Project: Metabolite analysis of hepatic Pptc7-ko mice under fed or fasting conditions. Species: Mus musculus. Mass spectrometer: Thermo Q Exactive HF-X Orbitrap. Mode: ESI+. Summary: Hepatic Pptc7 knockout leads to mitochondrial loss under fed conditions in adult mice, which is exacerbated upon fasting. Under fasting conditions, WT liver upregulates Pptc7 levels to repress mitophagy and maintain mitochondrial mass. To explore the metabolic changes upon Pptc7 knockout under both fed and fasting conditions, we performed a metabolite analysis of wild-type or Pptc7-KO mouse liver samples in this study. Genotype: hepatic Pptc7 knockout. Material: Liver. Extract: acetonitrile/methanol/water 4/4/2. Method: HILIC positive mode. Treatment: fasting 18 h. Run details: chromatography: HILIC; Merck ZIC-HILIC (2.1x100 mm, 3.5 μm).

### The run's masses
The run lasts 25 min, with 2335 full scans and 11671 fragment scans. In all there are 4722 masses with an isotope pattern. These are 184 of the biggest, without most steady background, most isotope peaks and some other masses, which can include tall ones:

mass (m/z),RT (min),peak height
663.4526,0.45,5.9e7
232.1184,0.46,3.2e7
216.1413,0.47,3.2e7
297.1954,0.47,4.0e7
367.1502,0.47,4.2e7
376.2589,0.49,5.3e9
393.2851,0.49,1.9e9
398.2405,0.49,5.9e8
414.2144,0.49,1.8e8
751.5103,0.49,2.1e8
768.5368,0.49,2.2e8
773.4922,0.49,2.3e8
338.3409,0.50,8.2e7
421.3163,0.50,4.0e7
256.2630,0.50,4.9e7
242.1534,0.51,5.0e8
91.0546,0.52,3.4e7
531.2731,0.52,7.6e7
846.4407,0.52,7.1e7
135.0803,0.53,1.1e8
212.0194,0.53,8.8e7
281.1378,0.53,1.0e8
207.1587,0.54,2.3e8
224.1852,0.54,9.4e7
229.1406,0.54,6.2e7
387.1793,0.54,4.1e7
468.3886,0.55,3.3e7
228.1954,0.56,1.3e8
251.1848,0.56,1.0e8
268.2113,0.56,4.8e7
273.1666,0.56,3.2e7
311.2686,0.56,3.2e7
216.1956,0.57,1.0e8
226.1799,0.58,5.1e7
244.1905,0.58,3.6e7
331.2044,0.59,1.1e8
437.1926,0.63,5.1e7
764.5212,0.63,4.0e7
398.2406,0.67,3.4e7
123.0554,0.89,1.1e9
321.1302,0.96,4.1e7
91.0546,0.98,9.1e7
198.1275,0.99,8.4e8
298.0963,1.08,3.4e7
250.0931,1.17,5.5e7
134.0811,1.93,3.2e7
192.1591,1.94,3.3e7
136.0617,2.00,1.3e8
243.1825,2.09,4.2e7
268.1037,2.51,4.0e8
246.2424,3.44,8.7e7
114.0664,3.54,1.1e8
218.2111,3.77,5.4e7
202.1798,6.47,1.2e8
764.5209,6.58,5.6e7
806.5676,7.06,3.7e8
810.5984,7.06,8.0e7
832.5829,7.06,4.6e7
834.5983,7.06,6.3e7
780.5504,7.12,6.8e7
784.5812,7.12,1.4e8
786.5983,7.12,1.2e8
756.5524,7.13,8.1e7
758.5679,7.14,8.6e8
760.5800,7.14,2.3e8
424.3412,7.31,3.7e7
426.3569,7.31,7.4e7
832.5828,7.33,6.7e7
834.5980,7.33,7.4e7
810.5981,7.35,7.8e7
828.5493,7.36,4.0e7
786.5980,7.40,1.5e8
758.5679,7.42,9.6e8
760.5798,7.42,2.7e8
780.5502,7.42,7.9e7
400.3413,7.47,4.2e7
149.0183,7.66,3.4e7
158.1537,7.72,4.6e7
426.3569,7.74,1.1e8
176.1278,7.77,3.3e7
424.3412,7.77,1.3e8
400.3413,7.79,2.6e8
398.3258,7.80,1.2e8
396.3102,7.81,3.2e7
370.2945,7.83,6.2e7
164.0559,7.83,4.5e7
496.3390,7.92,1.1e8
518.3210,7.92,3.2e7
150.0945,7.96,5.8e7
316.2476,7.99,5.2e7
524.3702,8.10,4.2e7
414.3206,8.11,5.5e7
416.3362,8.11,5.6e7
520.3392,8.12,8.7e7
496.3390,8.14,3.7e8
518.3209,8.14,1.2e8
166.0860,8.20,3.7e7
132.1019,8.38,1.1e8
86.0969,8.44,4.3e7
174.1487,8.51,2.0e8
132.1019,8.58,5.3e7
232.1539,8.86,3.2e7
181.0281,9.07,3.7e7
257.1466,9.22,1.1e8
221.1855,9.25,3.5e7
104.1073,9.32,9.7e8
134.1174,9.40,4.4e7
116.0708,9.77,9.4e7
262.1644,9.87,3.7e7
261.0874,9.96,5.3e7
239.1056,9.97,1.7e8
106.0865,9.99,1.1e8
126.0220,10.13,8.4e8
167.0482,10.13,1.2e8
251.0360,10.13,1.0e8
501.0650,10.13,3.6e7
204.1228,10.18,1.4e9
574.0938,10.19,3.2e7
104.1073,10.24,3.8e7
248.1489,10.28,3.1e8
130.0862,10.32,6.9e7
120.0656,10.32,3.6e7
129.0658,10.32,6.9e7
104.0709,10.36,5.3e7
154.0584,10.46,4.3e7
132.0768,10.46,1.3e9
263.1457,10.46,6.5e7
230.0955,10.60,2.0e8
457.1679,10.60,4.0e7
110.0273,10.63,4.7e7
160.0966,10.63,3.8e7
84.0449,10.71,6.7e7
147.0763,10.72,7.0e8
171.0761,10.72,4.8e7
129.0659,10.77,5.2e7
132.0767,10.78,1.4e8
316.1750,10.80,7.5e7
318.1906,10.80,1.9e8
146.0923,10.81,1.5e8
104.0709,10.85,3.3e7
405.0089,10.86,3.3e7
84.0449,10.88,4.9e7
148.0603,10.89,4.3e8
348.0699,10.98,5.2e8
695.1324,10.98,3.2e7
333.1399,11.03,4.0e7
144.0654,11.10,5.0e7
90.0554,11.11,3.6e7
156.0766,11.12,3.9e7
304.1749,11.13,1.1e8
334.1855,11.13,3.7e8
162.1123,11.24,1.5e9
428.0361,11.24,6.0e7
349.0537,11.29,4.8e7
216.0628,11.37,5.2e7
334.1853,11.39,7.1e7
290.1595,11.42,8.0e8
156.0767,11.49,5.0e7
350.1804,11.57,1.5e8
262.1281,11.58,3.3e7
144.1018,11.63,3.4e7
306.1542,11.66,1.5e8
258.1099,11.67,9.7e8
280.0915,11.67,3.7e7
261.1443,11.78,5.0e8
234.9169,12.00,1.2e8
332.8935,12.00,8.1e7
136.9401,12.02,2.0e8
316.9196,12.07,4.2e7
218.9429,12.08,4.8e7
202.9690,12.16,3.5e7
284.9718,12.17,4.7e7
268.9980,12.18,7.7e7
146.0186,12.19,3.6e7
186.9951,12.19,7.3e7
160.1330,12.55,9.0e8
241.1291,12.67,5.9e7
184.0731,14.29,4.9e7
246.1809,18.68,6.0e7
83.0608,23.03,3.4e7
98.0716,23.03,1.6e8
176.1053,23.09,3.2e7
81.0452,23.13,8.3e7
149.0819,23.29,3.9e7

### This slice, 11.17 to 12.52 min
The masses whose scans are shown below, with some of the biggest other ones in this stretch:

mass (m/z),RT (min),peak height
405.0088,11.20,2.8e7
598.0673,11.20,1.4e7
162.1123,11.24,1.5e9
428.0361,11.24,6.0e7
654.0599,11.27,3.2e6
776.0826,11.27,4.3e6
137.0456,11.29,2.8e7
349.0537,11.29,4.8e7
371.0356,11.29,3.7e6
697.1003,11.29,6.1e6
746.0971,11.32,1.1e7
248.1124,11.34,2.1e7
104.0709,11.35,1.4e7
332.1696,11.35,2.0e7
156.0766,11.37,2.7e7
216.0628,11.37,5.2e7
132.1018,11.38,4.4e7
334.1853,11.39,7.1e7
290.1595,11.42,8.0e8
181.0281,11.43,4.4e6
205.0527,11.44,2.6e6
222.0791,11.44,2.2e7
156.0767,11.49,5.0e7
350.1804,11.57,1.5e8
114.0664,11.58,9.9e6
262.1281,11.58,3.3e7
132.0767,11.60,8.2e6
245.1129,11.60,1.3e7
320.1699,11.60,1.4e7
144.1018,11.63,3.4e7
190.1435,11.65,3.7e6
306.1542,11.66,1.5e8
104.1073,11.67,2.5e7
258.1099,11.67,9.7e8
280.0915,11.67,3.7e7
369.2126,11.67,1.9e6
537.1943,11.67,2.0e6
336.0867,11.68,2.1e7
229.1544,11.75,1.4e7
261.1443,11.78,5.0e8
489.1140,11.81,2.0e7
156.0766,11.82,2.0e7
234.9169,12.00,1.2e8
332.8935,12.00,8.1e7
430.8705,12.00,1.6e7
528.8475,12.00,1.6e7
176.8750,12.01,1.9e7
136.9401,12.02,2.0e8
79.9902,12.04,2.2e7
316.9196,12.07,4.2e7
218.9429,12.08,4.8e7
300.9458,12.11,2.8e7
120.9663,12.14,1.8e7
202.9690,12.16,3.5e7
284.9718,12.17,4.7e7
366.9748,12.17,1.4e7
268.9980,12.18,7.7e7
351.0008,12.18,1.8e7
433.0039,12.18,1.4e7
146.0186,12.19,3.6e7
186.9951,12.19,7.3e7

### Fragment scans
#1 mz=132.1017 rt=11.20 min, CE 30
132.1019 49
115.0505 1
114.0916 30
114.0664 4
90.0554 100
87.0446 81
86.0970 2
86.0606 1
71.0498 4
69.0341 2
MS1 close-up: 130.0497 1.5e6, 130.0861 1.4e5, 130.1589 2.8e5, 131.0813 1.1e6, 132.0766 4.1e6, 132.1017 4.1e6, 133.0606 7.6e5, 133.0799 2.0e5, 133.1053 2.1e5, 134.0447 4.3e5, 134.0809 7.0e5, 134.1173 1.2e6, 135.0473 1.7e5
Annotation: C6H14NO2+; most likely C6H13NO2 as [M+H]+. No structure assigned. Confidence 0.83. The spectrum may be mixed.
Peak formulas, by exact mass:
  m/z 71.0498 C4H7O+ (C2H7NO lost)
  m/z 87.0446 C4H7O2+ (C2H7N lost)
  m/z 90.0554 C3H8NO2+ (C3H6 lost)
  m/z 114.0916 C6H12NO+ (H2O lost)
  m/z 132.1019 C6H14NO2+ (precursor)

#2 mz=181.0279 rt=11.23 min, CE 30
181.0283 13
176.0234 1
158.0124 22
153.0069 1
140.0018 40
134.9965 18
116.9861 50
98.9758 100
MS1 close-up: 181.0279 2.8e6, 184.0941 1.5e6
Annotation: Probably not a sample metabolite as such: calcium adduct ion, CaC6H9N2O2+. Confidence 0.89.

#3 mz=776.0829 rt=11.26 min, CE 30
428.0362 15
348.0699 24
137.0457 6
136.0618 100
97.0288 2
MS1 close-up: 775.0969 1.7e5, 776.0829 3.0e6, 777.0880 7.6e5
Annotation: Fragments with one fitting formula: 137.0457 C5H5N4O+, 136.0618 C5H6N5+. Often a marker: 136.0618 (protonated adenine); isomers are possible.

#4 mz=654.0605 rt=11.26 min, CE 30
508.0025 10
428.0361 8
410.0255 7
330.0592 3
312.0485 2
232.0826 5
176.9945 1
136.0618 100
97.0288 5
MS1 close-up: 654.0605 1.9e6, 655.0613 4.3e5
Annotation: C16H27N5O17P3+; most likely C16H26N5O17P3 as [M+H]+. No structure assigned. Confidence 0.93. Class: Purine nucleotides.
Candidates for C16H26N5O17P3 [M+H]+, with the chance of each:
  COC1OC(COP(=O)(O)OP(=O)(O)OCC2OC(n3cnc4c(N)ncnc43)C(OP(=O)(O)O)C2O)C(O)C1O (in silico) 0.09
  CC1OC(OP(=O)(O)OP(=O)(O)OCC2OC(n3cnc4c(N)ncnc43)C(O)C2OP(=O)(O)O)C(O)C(O)C1O (in silico) 0.05
  CC1OC(OP(=O)(O)OP(=O)(O)OCC2OC(n3cnc4c(N)ncnc43)C(OP(=O)(O)O)C2O)C(O)C(O)C1O (in silico) 0.05
  none of these 0.81
Peak formulas, by exact mass:
  m/z 97.0288 C5H5O2+
  m/z 136.0618 C5H6N5+

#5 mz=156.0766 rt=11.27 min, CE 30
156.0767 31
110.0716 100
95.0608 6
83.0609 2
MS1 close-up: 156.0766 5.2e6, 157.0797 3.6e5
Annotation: [M+H]+ of C6H9N3O2; a weak lead is histidine, NC(Cc1c[nH]cn1)C(=O)O or something close to it. Confidence 0.56. Class: Carboxylic acids and derivatives.
Candidates for C6H9N3O2 [M+H]+, with the chance of each:
  histidine, NC(Cc1c[nH]cn1)C(=O)O 0.47
  none of these 0.53
Peak formulas, by exact mass:
  m/z 95.0608 C5H7N2+ (CH3NO2 lost)
  m/z 110.0716 C5H8N3+ (CH2O2 lost)
  m/z 156.0767 C6H10N3O2+ (precursor)

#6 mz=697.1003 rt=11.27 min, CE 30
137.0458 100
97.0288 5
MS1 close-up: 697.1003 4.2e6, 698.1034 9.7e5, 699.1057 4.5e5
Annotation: Composition C20H27N8O16P2+; not identified further. Confidence 0.99. Class: Purine nucleotides.
Peak formulas, by exact mass:
  m/z 97.0288 C5H5O2+
  m/z 137.0458 C5H5N4O+

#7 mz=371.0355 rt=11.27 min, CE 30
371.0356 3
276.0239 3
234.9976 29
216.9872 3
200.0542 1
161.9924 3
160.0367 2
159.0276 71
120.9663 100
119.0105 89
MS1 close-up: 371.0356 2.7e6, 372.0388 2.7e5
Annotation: Neutral formula C10H13N4O8P ([M+Na]+); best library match Inosine-5'-monophosphate, SMILES O=P(O)(O)OCC1OC(n2cnc3c(O)ncnc32)C(O)C1O. Isomers are not excluded.
Peak formulas, by exact mass:
  m/z 119.0105 C5H4NaO2+
  m/z 159.0276 C5H4N4NaO+
  m/z 161.9924 C2H6NNaO4P+
  m/z 216.9872 C5H7NaO6P+
  m/z 234.9976 C5H9NaO7P+
  m/z 276.0239 C7H12NNaO7P+ (C3HN3O lost)
  m/z 371.0356 C10H13N4NaO8P+ (precursor)

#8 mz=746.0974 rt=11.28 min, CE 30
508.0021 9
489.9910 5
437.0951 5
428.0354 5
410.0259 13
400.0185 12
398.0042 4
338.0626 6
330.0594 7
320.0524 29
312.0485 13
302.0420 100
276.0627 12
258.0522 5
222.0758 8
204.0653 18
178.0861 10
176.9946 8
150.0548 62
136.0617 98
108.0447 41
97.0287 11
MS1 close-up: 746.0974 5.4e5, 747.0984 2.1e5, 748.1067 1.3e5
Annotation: Fragments with one fitting formula: 136.0617 C5H6N5+, 108.0447 C6H6NO+, 97.0287 C5H5O2+. Often a marker: 136.0617 (protonated adenine); isomers are possible.

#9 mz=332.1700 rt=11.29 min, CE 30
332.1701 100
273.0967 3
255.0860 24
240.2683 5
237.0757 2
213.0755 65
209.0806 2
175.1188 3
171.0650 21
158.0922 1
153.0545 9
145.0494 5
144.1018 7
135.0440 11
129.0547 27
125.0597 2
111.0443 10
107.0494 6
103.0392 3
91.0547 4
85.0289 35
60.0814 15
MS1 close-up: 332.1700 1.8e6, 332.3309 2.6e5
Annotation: Likely the lipid CAR 8:2;O3 (C15H25NO7, [M+H]+). Confidence 0.75.
Peak formulas, by exact mass:
  m/z 60.0814 C3H10N+
  m/z 85.0289 C4H5O2+
  m/z 91.0547 C7H7+
  m/z 103.0392 C4H7O3+
  m/z 107.0494 C7H7O+
  m/z 111.0443 C6H7O2+
  m/z 129.0547 C6H9O3+
  m/z 135.0440 C8H7O2+
  m/z 144.1018 C7H14NO2+
  m/z 145.0494 C6H9O4+
  m/z 153.0545 C8H9O3+
  m/z 171.0650 C8H11O4+
  m/z 213.0755 C10H13O5+
  m/z 255.0860 C12H15O6+
  m/z 273.0967 C12H17O7+ (C3H9N lost)
  m/z 332.1701 C15H26NO7+ (precursor)

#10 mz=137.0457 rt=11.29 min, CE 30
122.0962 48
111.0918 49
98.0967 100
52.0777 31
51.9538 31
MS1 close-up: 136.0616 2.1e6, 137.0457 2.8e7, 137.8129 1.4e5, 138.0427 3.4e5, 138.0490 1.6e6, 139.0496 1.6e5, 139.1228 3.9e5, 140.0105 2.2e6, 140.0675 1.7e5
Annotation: Best ion formula, uncertain: C5H5N4O+. Possibly formed in the source. Some main peaks are unassigned, so the spectrum may be mixed.

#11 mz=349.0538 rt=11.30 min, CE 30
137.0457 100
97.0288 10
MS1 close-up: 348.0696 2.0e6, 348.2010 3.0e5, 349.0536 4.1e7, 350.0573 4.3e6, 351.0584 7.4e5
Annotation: Comes out with scan 7, and together they fit one molecule, C10H13N4O8P, as [M+Na]+ there and [M+H]+ here. Likely Inosine-5'-monophosphate, O=c1nc[nH]c2c1ncn2C1OC(COP(=O)(O)O)C(O)C1O (C10H13N4O8P, [M+H]+). Confidence 0.88. Class: Purine nucleotides.
Candidates for C10H13N4O8P [M+H]+, with the chance of each:
  Inosine-5'-monophosphate, O=c1nc[nH]c2c1ncn2C1OC(COP(=O)(O)O)C(O)C1O 0.88
  none of these 0.12
Peak formulas, by exact mass:
  m/z 97.0288 C5H5O2+
  m/z 137.0457 C5H5N4O+

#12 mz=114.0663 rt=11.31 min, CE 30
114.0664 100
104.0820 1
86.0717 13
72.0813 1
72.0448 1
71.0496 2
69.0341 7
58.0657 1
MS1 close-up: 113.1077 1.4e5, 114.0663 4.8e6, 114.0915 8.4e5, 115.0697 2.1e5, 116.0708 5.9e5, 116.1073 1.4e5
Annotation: C4H8N3O+; most likely C4H7N3O as [M+H]+. No structure assigned. Confidence 0.86.
Candidates, with the chance of each:
  Creatinine, CN1CC(=O)NC1=N as [M+H]+ 0.19
  Creatine, CN(CC(=O)O)C(=N)N as [M+H-H2O]+ 0.16
  Cc1[nH]c(N)nc1O as [M+H]+ (in silico) 0.06
  none of these 0.59
Peak formulas, by exact mass:
  m/z 58.0657 C3H8N+ (CN2O lost)
  m/z 72.0448 C3H6NO+ (CH2N2 lost)
  m/z 86.0717 C3H8N3+ (CO lost)
  m/z 114.0664 C4H8N3O+ (precursor)

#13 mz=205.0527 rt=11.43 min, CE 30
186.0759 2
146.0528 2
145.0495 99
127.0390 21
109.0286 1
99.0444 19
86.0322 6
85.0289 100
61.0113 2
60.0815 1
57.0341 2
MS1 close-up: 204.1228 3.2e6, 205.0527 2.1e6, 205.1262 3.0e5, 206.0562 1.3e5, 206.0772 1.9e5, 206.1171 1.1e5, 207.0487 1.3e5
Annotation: Precursor ion composition C8H13O4S+; no structure assigned.
Peak formulas, by exact mass:
  m/z 85.0289 C4H5O2+
  m/z 99.0444 C5H7O2+
  m/z 127.0390 C6H7O3+ (C2H6OS lost)
  m/z 145.0495 C6H9O4+ (C2H4S lost)

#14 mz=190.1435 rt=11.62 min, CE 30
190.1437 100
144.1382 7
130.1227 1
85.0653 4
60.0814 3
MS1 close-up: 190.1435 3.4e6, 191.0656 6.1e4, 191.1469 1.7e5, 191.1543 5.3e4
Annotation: Composition C9H20NO3+; not identified further. Confidence 1.00.
Peak formulas, by exact mass:
  m/z 60.0814 C3H10N+
  m/z 85.0653 C5H9O+
  m/z 130.1227 C7H16NO+ (C2H4O2 lost)
  m/z 144.1382 C8H18NO+ (CH2O2 lost)
  m/z 190.1437 C9H20NO3+ (precursor)

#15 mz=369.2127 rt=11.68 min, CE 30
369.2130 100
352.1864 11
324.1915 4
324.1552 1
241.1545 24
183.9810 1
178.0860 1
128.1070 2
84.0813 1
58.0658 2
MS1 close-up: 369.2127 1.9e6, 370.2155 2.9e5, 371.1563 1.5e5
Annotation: Best ion formula, uncertain: C17H29N4O5+. Confidence 0.59.
Peak formulas, by exact mass:
  m/z 58.0658 C3H8N+
  m/z 128.1070 C7H14NO+
  m/z 241.1545 C12H21N2O3+
  m/z 324.1915 C16H26N3O4+ (CH3NO lost)
  m/z 352.1864 C17H26N3O5+ (NH3 lost)
  m/z 369.2130 C17H29N4O5+ (precursor)

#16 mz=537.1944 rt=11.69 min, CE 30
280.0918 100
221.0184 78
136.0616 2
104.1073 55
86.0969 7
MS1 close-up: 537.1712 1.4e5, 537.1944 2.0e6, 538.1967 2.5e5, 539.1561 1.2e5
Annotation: Composition C16H40N2NaO12P2+; not identified further. Confidence 0.97.
Peak formulas, by exact mass:
  m/z 86.0969 C5H12N+
  m/z 104.1073 C5H14NO+
  m/z 280.0918 C8H20NNaO6P+

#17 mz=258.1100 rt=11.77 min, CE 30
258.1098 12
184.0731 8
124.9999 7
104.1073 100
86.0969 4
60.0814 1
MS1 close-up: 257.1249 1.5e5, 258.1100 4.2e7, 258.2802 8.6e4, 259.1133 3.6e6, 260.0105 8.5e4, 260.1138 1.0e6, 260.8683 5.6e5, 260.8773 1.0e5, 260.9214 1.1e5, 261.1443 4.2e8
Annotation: C8H20NO6P, seen as [M+H]+. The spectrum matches Glycero-3-phosphocholine, C[N+](C)(C)CCOP(=O)([O-])OCC(O)CO (MSI level 2). Regioisomers cannot be ruled out by MS2.
Peak formulas, by exact mass:
  m/z 60.0814 C3H10N+
  m/z 86.0969 C5H12N+
  m/z 104.1073 C5H14NO+
  m/z 124.9999 C2H6O4P+
  m/z 184.0731 C5H15NO4P+ (C3H6O2 lost)
  m/z 258.1098 C8H21NO6P+ (precursor)

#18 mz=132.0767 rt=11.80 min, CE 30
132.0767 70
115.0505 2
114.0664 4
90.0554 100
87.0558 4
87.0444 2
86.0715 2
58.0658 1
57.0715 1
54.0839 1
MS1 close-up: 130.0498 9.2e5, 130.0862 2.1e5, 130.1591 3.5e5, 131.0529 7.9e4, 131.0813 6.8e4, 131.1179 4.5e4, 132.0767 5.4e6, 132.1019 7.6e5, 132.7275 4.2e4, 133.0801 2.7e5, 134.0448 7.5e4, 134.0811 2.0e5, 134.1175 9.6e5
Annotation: [M+H]+ of C4H9N3O2; a weak lead is Creatine, CN(CC(=O)O)C(=N)N or something close to it. Confidence 0.53. Class: Carboxylic acids and derivatives.
Candidates for C4H9N3O2 [M+H]+, with the chance of each:
  Creatine, CN(CC(=O)O)C(=N)N 0.43
  none of these 0.57
Peak formulas, by exact mass:
  m/z 90.0554 C3H8NO2+ (CH2N2 lost)
  m/z 132.0767 C4H10N3O2+ (precursor)

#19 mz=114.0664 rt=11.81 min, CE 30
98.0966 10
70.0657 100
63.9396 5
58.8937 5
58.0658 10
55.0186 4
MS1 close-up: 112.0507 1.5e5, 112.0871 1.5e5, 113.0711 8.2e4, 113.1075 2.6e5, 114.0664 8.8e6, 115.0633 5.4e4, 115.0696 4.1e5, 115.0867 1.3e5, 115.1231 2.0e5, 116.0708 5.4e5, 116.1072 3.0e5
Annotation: C4H8N3O+; most likely C4H7N3O as [M+H]+. No structure assigned.

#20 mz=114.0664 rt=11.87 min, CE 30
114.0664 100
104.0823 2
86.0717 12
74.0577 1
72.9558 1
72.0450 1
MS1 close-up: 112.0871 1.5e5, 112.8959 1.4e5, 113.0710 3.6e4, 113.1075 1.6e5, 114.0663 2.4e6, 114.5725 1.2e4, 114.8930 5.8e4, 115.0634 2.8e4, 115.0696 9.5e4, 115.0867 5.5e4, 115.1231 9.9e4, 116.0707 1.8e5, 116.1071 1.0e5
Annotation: [M+H]+ of C4H7N3O; probably Creatinine, CN1CC(=O)NC1=N or a near isomer. Confidence 0.71.
Candidates, with the chance of each:
  Creatinine, CN1CC(=O)NC1=N as [M+H]+ 0.36
  Creatine, CN(CC(=O)O)C(=N)N as [M+H-H2O]+ 0.05
  none of these 0.59
Peak formulas, by exact mass:
  m/z 72.0450 C3H6NO+ (CH2N2 lost)
  m/z 86.0717 C3H8N3+ (CO lost)
  m/z 114.0664 C4H8N3O+ (precursor)

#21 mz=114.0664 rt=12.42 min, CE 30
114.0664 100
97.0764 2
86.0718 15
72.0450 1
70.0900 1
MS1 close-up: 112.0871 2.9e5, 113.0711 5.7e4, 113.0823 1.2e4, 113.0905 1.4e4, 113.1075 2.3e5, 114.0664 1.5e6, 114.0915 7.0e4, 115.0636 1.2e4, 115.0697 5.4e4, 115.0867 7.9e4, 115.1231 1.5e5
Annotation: [M+H]+ of C4H7N3O; best candidate, uncertain: Creatinine, CN1CC(=O)NC1=N. A better scan would help confirm this. Confidence 0.50.
Candidates, with the chance of each:
  Creatinine, CN1CC(=O)NC1=N as [M+H]+ 0.50
  Creatine, CN(CC(=O)O)C(=N)N as [M+H-H2O]+ 0.06
  none of these 0.44
Peak formulas, by exact mass:
  m/z 72.0450 C3H6NO+ (CH2N2 lost)
  m/z 86.0718 C3H8N3+ (CO lost)
  m/z 114.0664 C4H8N3O+ (precursor)

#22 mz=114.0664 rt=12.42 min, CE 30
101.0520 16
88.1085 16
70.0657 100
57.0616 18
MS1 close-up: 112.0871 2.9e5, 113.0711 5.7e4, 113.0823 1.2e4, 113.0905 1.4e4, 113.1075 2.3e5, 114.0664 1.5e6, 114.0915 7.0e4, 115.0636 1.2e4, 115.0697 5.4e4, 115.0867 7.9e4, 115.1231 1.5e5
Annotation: Composition C4H8N3O+; not identified further. A better scan would help confirm this.

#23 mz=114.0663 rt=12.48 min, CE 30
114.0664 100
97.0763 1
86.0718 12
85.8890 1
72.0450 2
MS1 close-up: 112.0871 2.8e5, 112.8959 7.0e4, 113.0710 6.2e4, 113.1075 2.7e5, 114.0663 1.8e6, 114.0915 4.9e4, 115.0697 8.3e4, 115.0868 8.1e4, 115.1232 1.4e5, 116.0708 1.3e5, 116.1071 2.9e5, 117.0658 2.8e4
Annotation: C4H8N3O+; most likely C4H7N3O as [M+H]+. No structure assigned. Confidence 0.73.
Candidates for C4H7N3O [M+H]+, with the chance of each:
  Creatinine, Cn1cc(O)nc1N 0.23
  none of these 0.77
Peak formulas, by exact mass:
  m/z 72.0450 C3H6NO+ (CH2N2 lost)
  m/z 86.0718 C3H8N3+ (CO lost)
  m/z 114.0664 C4H8N3O+ (precursor)

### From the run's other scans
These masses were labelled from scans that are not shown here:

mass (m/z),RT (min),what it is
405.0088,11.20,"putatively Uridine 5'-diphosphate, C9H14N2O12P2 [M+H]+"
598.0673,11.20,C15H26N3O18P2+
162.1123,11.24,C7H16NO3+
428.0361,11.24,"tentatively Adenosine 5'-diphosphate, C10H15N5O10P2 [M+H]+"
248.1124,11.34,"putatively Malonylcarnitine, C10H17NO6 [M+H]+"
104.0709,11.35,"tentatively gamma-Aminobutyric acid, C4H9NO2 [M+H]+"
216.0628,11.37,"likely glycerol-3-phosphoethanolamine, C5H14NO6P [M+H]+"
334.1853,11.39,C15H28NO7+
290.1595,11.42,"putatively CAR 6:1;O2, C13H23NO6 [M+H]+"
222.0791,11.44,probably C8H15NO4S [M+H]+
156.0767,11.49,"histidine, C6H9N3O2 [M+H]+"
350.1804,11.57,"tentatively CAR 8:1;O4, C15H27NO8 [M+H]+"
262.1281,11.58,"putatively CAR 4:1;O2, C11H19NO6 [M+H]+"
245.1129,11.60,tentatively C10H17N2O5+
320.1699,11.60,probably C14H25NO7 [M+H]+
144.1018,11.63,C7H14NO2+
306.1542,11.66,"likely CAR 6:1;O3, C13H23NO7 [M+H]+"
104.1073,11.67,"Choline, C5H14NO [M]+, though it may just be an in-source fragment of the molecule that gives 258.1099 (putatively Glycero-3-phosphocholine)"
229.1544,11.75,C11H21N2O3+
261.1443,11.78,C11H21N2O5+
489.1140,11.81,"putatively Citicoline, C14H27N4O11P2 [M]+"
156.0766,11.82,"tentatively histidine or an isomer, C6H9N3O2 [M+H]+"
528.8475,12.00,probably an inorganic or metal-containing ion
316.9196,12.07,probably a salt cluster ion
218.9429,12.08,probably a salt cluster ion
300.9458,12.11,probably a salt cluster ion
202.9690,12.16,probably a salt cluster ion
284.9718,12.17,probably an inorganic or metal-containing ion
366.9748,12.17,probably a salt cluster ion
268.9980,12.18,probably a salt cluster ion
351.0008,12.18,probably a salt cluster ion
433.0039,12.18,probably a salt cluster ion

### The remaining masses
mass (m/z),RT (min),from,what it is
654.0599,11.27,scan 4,probably C16H26N5O17P3 [M+H]+
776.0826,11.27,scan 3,no label
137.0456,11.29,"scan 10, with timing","C5H5N4O+, probably an in-source fragment of the molecule that gives 349.0537 (likely Inosine-5'-monophosphate)"
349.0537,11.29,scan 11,"likely Inosine-5'-monophosphate, C10H13N4O8P [M+H]+"
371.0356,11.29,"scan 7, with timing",probably [M+Na]+ of the molecule that gives 349.0537 (likely Inosine-5'-monophosphate)
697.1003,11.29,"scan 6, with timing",probably [2M+H]+ of the molecule that gives 349.0537 (likely Inosine-5'-monophosphate)
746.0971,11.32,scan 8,no label
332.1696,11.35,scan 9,"likely CAR 8:2;O3, C15H25NO7 [M+H]+"
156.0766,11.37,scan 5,"tentatively histidine or an isomer, C6H9N3O2 [M+H]+"
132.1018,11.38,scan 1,probably C6H13NO2 [M+H]+ (the spectrum may be mixed)
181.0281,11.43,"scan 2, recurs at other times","probably a calcium adduct ion (perhaps background, or a peak's tail)"
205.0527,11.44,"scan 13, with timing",probably [M+H-NH3]+ of the molecule that gives 222.0791 (C8H15NO4S)
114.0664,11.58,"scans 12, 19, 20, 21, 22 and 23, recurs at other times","likely Creatinine or an isomer, C4H7N3O [M+H]+ (perhaps background, or a peak's tail)"
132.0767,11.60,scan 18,"tentatively Creatine or an isomer, C4H9N3O2 [M+H]+"
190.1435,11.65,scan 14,C9H20NO3+
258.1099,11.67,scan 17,"putatively Glycero-3-phosphocholine, C8H20NO6P [M+H]+"
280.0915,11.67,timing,probably [M+Na]+ of the molecule that gives 258.1099 (putatively Glycero-3-phosphocholine)
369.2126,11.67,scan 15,tentatively C17H29N4O5+
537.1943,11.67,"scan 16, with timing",probably [2M+Na]+ of the molecule that gives 258.1099 (putatively Glycero-3-phosphocholine)
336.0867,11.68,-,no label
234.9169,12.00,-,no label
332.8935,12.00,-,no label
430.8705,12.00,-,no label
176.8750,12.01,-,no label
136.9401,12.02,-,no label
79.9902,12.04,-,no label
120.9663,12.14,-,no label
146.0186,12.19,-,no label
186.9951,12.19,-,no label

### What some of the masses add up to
- At 11.29 min, 4 masses probably come from one molecule, likely Inosine-5'-monophosphate (C10H13N4O8P): 349.0537 [M+H]+, 371.0356 [M+Na]+, 697.1003 [2M+H]+ and 137.0456 fragment.
- At 11.44 min, 2 masses probably come from one molecule, C8H15NO4S: 222.0791 [M+H]+ and 205.0527 [M+H-NH3]+.
- At 11.67 min, 3 masses probably come from one molecule, putatively Glycero-3-phosphocholine (C8H20NO6P): 258.1099 [M+H]+, 280.0915 [M+Na]+ and 537.1943 [2M+Na]+.